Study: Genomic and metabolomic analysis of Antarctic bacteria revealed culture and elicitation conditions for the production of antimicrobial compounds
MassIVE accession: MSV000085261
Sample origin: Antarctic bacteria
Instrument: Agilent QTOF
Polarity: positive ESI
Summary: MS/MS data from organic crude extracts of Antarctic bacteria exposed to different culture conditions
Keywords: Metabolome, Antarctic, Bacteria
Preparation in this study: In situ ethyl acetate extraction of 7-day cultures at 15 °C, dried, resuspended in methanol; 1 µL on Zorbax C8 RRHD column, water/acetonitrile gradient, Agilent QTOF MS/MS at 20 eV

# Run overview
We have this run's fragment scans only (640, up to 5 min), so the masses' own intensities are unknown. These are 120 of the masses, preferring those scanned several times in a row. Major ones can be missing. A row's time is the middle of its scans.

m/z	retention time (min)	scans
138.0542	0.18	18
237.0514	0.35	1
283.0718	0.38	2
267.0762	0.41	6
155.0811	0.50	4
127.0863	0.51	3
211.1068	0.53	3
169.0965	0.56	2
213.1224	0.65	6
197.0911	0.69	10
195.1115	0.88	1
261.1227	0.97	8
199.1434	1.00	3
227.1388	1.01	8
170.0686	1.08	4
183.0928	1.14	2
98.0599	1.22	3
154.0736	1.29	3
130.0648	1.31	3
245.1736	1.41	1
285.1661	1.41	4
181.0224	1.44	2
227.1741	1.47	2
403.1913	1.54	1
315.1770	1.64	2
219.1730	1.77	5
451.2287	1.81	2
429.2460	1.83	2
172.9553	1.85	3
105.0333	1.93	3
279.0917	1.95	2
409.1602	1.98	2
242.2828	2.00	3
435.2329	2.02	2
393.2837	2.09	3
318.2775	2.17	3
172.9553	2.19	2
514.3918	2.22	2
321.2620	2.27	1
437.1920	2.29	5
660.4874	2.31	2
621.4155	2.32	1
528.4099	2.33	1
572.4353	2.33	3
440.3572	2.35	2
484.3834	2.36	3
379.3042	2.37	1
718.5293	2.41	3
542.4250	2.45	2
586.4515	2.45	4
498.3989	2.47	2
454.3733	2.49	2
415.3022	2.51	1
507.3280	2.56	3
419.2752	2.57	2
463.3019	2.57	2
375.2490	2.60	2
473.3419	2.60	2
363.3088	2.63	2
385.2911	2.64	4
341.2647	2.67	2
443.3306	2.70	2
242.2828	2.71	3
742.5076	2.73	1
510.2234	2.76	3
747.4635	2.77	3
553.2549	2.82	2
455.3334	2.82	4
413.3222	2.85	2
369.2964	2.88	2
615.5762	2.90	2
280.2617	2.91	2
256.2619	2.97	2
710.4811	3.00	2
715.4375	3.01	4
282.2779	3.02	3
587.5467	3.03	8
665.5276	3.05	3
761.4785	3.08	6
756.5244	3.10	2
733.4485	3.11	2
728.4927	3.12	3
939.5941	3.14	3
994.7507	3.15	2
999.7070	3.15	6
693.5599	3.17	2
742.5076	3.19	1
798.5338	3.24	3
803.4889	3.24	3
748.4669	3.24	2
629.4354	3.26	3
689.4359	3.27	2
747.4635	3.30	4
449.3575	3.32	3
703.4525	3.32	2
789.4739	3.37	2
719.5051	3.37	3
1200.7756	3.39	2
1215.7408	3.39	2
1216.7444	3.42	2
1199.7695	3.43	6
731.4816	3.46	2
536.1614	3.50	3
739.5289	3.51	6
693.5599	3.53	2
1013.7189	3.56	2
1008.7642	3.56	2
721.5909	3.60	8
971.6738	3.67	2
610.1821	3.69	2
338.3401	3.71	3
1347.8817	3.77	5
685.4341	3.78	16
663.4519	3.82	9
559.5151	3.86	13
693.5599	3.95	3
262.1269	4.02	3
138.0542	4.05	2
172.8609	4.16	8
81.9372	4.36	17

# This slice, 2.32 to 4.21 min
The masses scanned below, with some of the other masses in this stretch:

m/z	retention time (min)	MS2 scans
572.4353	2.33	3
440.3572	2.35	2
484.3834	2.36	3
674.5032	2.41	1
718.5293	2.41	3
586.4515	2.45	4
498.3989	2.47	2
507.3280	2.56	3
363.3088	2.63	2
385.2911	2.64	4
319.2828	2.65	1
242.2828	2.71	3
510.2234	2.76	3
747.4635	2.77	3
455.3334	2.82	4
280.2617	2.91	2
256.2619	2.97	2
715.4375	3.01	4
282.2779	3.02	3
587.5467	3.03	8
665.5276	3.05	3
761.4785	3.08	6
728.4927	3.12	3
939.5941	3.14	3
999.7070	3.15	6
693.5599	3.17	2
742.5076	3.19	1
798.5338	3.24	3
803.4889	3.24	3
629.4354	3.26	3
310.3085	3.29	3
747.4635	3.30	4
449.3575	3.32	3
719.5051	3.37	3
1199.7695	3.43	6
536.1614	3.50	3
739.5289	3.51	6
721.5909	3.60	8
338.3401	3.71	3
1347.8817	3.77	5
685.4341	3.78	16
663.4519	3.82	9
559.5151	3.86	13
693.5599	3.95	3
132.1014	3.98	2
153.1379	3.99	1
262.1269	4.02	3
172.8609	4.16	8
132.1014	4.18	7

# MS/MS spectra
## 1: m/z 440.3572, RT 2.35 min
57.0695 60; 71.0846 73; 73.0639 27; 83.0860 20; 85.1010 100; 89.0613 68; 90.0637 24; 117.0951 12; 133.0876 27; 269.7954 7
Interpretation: Composition C22H50NO7+; not identified further. Confidence 0.98. Class: Organooxygen compounds.
Annotated peaks: 57.0695 = C4H9+; 71.0846 = C5H11+; 73.0639 = C4H9O+; 83.0860 = C6H11+; 85.1010 = C6H13+

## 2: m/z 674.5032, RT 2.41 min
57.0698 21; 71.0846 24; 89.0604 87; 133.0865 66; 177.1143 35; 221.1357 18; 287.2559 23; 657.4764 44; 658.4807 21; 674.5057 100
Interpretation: Composition C33H72NO12+; not identified further. Confidence 0.99. Class: Organooxygen compounds.
Annotated peaks: 57.0698 = C4H9+; 71.0846 = C5H11+; 89.0604 = C4H9O2+; 133.0865 = C6H13O3+; 221.1357 = C10H21O5+; 287.2559 = C17H35O3+; 657.4764 = C33H69O12+; 674.5057 = C33H72NO12+ precursor

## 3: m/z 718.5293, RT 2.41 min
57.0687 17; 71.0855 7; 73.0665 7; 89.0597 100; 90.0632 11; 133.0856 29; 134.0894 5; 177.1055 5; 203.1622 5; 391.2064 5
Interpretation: Ion C35H76NO13+, likely [M+NH4]+ of C35H72O13; structure open. Confidence 0.93. Class: Organooxygen compounds.
Ranked candidates for C35H72O13 [M+NH4]+: 0.48 CCCCCCCCCCCOCCOCCOCCOCCOCCOCCOCCOCCOCCOCCOCCOCCO; 0.52 not listed
Annotated peaks: 57.0687 = C4H9+; 71.0855 = C5H11+; 89.0597 = C4H9O2+; 133.0856 = C6H13O3+; 203.1622 = C11H23O3+

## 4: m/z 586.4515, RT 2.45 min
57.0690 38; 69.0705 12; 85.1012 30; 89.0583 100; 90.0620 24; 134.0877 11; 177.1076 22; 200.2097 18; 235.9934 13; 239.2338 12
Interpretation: Ion C29H64NO10+, likely [M+NH4]+ of C29H60O10; structure open. Confidence 0.93. Class: Organooxygen compounds.
Ranked candidates for C29H60O10 [M+NH4]+: 0.52 CCCCCCCCCCCOCCOCCOCCOCCOCCOCCOCCOCCOCCO; 0.48 not listed
Annotated peaks: 57.0690 = C4H9+; 69.0705 = C5H9+; 85.1012 = C6H13+; 89.0583 = C4H9O2+; 239.2338 = C16H31O+

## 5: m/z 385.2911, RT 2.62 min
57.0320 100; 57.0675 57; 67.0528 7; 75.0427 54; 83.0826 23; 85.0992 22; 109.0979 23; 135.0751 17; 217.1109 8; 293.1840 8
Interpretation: Likely 3,6,9,12-Tetraoxatetracosan-1-ol, CCCCCCCCCCCCOCCOCCOCCOCCO or a close isomer (C20H42O5, [M+Na]+). Confidence 0.72. Class: Organooxygen compounds. Another ion of the same compound would help confirm this.
Annotated peaks: 57.0320 = C3H5O+; 75.0427 = C3H7O2+

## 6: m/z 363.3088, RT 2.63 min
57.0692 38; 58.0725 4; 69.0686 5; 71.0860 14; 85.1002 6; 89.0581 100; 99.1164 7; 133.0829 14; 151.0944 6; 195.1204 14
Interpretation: Appears at about the same time as scan 5, and together they fit one molecule, C20H42O5, as [M+Na]+ there and [M+H]+ here. Formula C20H42O5, ion [M+H]+. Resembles 3,6,9,12-Tetraoxatetracosan-1-ol (CCCCCCCCCCCCOCCOCCOCCOCCO) but not peak for peak; possibly an isomer. The spectrum does not place double bonds or branches.
Annotated peaks: 57.0692 = C4H9+; 69.0686 = C5H9+; 71.0860 = C5H11+; 85.1002 = C6H13+; 99.1164 = C7H15+; 151.0944 = C6H15O4+; 195.1204 = C8H19O5+

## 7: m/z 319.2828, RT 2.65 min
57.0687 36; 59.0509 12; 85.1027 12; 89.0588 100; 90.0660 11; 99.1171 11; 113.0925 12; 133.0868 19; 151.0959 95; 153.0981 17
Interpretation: Tentative: Triethylene Glycol Monododecyl Ether (C18H38O4, [M+H]+), CCCCCCCCCCCCOCCOCCOCCO, or a close isomer. Chain, branch and double-bond positions are not determined.
Annotated peaks: 57.0687 = C4H9+; 99.1171 = C7H15+; 151.0959 = C6H15O4+

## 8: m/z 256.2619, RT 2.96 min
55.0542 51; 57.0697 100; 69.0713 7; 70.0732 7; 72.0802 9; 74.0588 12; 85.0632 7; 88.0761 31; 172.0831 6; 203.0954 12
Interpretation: Ion C16H34NO+, likely [M+H]+ of C16H33NO; structure open. Confidence 0.95.
Ranked candidates for C16H33NO [M+H]+: 0.08 Palmitamide, CCCCCCCCCCCCCCCC(N)=O; 0.92 not listed
Annotated peaks: 55.0542 = C4H7+; 57.0697 = C4H9+; 72.0802 = C4H10N+; 74.0588 = C3H8NO+; 85.0632 = C5H9O+; 88.0761 = C4H10NO+

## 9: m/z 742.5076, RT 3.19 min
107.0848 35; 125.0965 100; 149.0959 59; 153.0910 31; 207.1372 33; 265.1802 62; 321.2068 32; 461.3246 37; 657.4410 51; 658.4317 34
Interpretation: Composition C40H72NO11+; not identified further. Confidence 1.00.
Annotated peaks: 107.0848 = C8H11+; 125.0965 = C8H13O+; 149.0959 = C10H13O+; 153.0910 = C9H13O2+; 207.1372 = C13H19O2+; 265.1802 = C16H25O3+; 321.2068 = C19H29O4+; 461.3246 = C28H45O5+; 658.4317 = C38H60NO8+

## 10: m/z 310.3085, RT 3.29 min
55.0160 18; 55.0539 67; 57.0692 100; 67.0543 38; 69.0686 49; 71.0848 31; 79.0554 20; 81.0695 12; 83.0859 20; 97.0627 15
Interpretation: Composition C20H40NO+; not identified further. Confidence 0.98.
Annotated peaks: 55.0160 = C3H3O+; 55.0539 = C4H7+; 57.0692 = C4H9+; 67.0543 = C5H7+; 69.0686 = C5H9+; 71.0848 = C5H11+; 79.0554 = C6H7+; 81.0695 = C6H9+; 83.0859 = C6H11+

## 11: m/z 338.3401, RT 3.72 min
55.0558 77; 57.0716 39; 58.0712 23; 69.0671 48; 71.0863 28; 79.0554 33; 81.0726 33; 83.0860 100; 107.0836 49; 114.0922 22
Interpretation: Composition C22H44NO+; not identified further. Confidence 0.93.
Annotated peaks: 71.0863 = C5H11+; 79.0554 = C6H7+; 83.0860 = C6H11+; 107.0836 = C8H11+; 114.0922 = C6H12NO+

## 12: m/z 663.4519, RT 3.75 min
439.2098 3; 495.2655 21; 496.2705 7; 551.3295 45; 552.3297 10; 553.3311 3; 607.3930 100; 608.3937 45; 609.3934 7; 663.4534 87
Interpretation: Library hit: Tris(2,4-di-tert-butylphenyl)phosphate; C42H63O4P; [M+H]+; CC(C)(C)c1cc(C(C)(C)C)ccc1OP(=O)(Oc1ccc(C(C)(C)C)cc1C(C)(C)C)Oc1ccc(C(C)(C)C)cc1C(C)(C)C. Class: Organic acids and derivatives / Organic phosphoric acids and derivatives.
Annotated peaks: 495.2655 = C30H40O4P+; 551.3295 = C34H48O4P+; 607.3930 = C38H56O4P+; 663.4534 = C42H64O4P+ precursor

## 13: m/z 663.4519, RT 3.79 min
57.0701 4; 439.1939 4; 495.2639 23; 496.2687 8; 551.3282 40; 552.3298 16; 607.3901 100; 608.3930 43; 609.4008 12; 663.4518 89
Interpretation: [M+H]+ of C42H63O4P. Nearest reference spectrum Tris(2,4-di-tert-butylphenyl)phosphate, CC(C)(C)c1ccc(OP(=O)(Oc2ccc(C(C)(C)C)cc2C(C)(C)C)Oc2ccc(C(C)(C)C)cc2C(C)(C)C)c(C(C)(C)C)c1; the fit is partial, so an isomer is as likely. (Organic phosphoric acids and derivatives).
Annotated peaks: 495.2639 = C30H40O4P+; 551.3282 = C34H48O4P+; 607.3901 = C38H56O4P+; 609.4008 = C38H58O4P+; 663.4518 = C42H64O4P+ precursor

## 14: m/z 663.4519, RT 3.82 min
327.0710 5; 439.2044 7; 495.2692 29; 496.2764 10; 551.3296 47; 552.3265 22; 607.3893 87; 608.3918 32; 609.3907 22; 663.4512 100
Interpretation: Neutral formula C42H63O4P ([M+H]+); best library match Tris(2,4-di-tert-butylphenyl)phosphate, SMILES CC(C)(C)c1ccc(OP(=O)(Oc2ccc(C(C)(C)C)cc2C(C)(C)C)Oc2ccc(C(C)(C)C)cc2C(C)(C)C)c(C(C)(C)C)c1. Compound class: Organic phosphoric acids and derivatives.
Annotated peaks: 439.2044 = C26H32O4P+; 495.2692 = C30H40O4P+; 551.3296 = C34H48O4P+; 607.3893 = C38H56O4P+; 663.4512 = C42H64O4P+ precursor

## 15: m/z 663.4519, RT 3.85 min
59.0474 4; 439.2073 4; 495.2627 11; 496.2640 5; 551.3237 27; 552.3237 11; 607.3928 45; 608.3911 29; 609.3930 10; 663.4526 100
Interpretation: [M+H]+ of C42H63O4P. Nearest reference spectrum Tris(2,4-di-tert-butylphenyl)phosphate, CC(C)(C)c1ccc(OP(=O)(Oc2ccc(C(C)(C)C)cc2C(C)(C)C)Oc2ccc(C(C)(C)C)cc2C(C)(C)C)c(C(C)(C)C)c1; the fit is partial, so an isomer is as likely. Compound class: Organic acids and derivatives / Organic phosphoric acids and derivatives.
Annotated peaks: 495.2627 = C30H40O4P+; 607.3928 = C38H56O4P+; 663.4526 = C42H64O4P+ precursor

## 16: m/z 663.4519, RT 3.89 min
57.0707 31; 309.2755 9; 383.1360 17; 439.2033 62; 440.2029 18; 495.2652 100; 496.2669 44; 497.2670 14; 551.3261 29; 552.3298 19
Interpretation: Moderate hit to Tris(2,4-di-tert-butylphenyl)phosphate, CC(C)(C)c1ccc(OP(=O)(Oc2ccc(C(C)(C)C)cc2C(C)(C)C)Oc2ccc(C(C)(C)C)cc2C(C)(C)C)c(C(C)(C)C)c1; C42H63O4P as [M+H]+. The formula is firmer than the structure. Belongs to Organic acids and derivatives > Organic phosphoric acids and derivatives.
Annotated peaks: 383.1360 = C22H24O4P+; 439.2033 = C26H32O4P+; 495.2652 = C30H40O4P+; 551.3261 = C34H48O4P+

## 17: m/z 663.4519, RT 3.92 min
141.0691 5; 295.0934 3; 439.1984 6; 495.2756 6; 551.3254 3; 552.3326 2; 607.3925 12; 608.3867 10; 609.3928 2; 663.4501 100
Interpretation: Ion C42H64O4P+, likely [M+H]+ of C42H63O4P; structure open. Confidence 0.96.
Ranked candidates for C42H63O4P [M+H]+: 0.36 Tris(2,4-di-tert-butylphenyl)phosphate, CC(C)(C)c1ccc(OP(=O)(Oc2ccc(C(C)(C)C)cc2C(C)(C)C)Oc2ccc(C(C)(C)C)cc2C(C)(C)C)c(C(C)(C)C)c1; 0.04 tris(2,6-ditert-butylphenyl) phosphate, CC(C)(C)c1cccc(C(C)(C)C)c1OP(=O)(Oc1c(C(C)(C)C)cccc1C(C)(C)C)Oc1c(C(C)(C)C)cccc1C(C)(C)C; 0.60 not listed
Annotated peaks: 141.0691 = C11H9+; 439.1984 = C26H32O4P+; 551.3254 = C34H48O4P+; 607.3925 = C38H56O4P+; 663.4501 = C42H64O4P+ precursor

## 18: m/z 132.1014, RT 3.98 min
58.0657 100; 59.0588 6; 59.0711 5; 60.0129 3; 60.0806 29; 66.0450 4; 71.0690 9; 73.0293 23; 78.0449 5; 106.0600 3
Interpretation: Composition C6H14NO2+; not identified further. Confidence 1.00. Class: Organonitrogen compounds.
Ranked candidates for C6H13NO2 [M+H]+: 0.51 Beta-alanine betaine, C[N+](C)(C)CCC(=O)[O-]; 0.49 not listed
Annotated peaks: 58.0657 = C3H8N+; 60.0806 = C3H10N+; 73.0293 = C3H5O2+

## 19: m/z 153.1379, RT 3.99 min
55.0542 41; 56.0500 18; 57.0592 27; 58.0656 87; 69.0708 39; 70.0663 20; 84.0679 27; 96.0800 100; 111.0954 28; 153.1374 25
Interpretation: Composition C9H17N2+; not identified further. Confidence 1.00.
Annotated peaks: 55.0542 = C4H7+; 56.0500 = C3H6N+; 58.0656 = C3H8N+; 69.0708 = C5H9+; 70.0663 = C4H8N+; 96.0800 = C6H10N+; 153.1374 = C9H17N2+ precursor

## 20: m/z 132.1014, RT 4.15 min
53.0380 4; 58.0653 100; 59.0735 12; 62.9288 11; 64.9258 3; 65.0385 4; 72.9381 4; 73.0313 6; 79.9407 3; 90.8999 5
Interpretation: Composition C6H14NO2+; not identified further. Confidence 1.00. Class: Carboxylic acids and derivatives.
Annotated peaks: 58.0653 = C3H8N+

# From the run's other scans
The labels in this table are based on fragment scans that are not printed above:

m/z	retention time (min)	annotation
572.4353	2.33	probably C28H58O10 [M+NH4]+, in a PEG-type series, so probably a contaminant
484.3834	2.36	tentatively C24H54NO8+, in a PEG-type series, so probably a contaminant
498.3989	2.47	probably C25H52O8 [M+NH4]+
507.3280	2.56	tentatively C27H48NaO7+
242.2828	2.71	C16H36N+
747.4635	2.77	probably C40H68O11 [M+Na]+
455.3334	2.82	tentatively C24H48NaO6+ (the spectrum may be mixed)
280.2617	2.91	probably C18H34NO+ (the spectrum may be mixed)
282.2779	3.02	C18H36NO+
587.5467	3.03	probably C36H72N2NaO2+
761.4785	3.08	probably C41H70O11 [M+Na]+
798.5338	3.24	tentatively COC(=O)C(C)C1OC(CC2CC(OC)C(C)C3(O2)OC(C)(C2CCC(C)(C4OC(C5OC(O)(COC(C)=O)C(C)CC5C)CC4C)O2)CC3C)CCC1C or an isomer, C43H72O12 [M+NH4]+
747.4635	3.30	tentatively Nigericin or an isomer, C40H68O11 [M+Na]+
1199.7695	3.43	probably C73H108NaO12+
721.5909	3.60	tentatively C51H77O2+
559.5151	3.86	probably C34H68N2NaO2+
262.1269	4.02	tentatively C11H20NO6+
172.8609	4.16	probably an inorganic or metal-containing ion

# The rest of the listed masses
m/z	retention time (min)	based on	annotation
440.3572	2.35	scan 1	C22H50NO7+, in a PEG-type series, so probably a contaminant
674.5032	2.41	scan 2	C33H72NO12+
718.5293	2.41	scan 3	probably C35H72O13 [M+NH4]+
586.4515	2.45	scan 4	probably C29H60O10 [M+NH4]+
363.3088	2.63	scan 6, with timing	probably [M+H]+ of the molecule that gives 385.2911 (likely 3,6,9,12-Tetraoxatetracosan-1-ol or an isomer), usually a lab contaminant
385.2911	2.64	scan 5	likely 3,6,9,12-Tetraoxatetracosan-1-ol or an isomer, C20H42O5 [M+Na]+, usually a lab contaminant
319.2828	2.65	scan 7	tentatively Triethylene Glycol Monododecyl Ether or an isomer, C18H38O4 [M+H]+, usually a lab contaminant
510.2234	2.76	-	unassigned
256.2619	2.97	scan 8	probably C16H33NO [M+H]+
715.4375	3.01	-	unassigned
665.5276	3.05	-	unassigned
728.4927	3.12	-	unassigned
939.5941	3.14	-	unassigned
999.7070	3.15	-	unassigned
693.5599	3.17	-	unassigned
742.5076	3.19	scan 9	C40H72NO11+
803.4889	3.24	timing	probably [M+Na]+ of the molecule that gives 798.5338 (C43H72O12)
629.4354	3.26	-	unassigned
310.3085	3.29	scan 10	C20H40NO+
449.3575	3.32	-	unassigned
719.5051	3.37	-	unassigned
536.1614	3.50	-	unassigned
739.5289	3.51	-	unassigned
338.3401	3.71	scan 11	C22H44NO+
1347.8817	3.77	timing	probably [2M+Na]+ of the molecule that gives 663.4519 (putatively Tris(2,4-di-tert-butylphenyl)phosphate), usually a lab contaminant
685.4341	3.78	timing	probably [M+Na]+ of the molecule that gives 663.4519 (putatively Tris(2,4-di-tert-butylphenyl)phosphate), usually a lab contaminant
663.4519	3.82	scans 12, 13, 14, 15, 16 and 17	putatively Tris(2,4-di-tert-butylphenyl)phosphate, C42H63O4P [M+H]+, usually a lab contaminant
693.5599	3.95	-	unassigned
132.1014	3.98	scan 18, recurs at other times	C6H14NO2+ (perhaps background, or a peak's tail)
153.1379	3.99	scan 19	C9H17N2+
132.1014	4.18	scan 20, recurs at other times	C6H14NO2+ (perhaps background, or a peak's tail)

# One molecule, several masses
- At 2.64 min, 2 masses probably come from one molecule, likely 3,6,9,12-Tetraoxatetracosan-1-ol or an isomer (C20H42O5), usually a lab contaminant: 385.2911 [M+Na]+ and 363.3088 [M+H]+.
- At 3.24 min, 2 masses probably come from one molecule, tentatively COC(=O)C(C)C1OC(CC2CC(OC)C(C)C3(O2)OC(C)(C2CCC(C)(C4OC(C5OC(O)(COC(C)=O)C(C)CC5C)CC4C)O2)CC3C)CCC1C or an isomer (C43H72O12): 798.5338 [M+NH4]+ and 803.4889 [M+Na]+.
- At 3.82 min, 3 masses probably come from one molecule, putatively Tris(2,4-di-tert-butylphenyl)phosphate (C42H63O4P), usually a lab contaminant: 663.4519 [M+H]+, 685.4341 [M+Na]+ and 1347.8817 [2M+Na]+.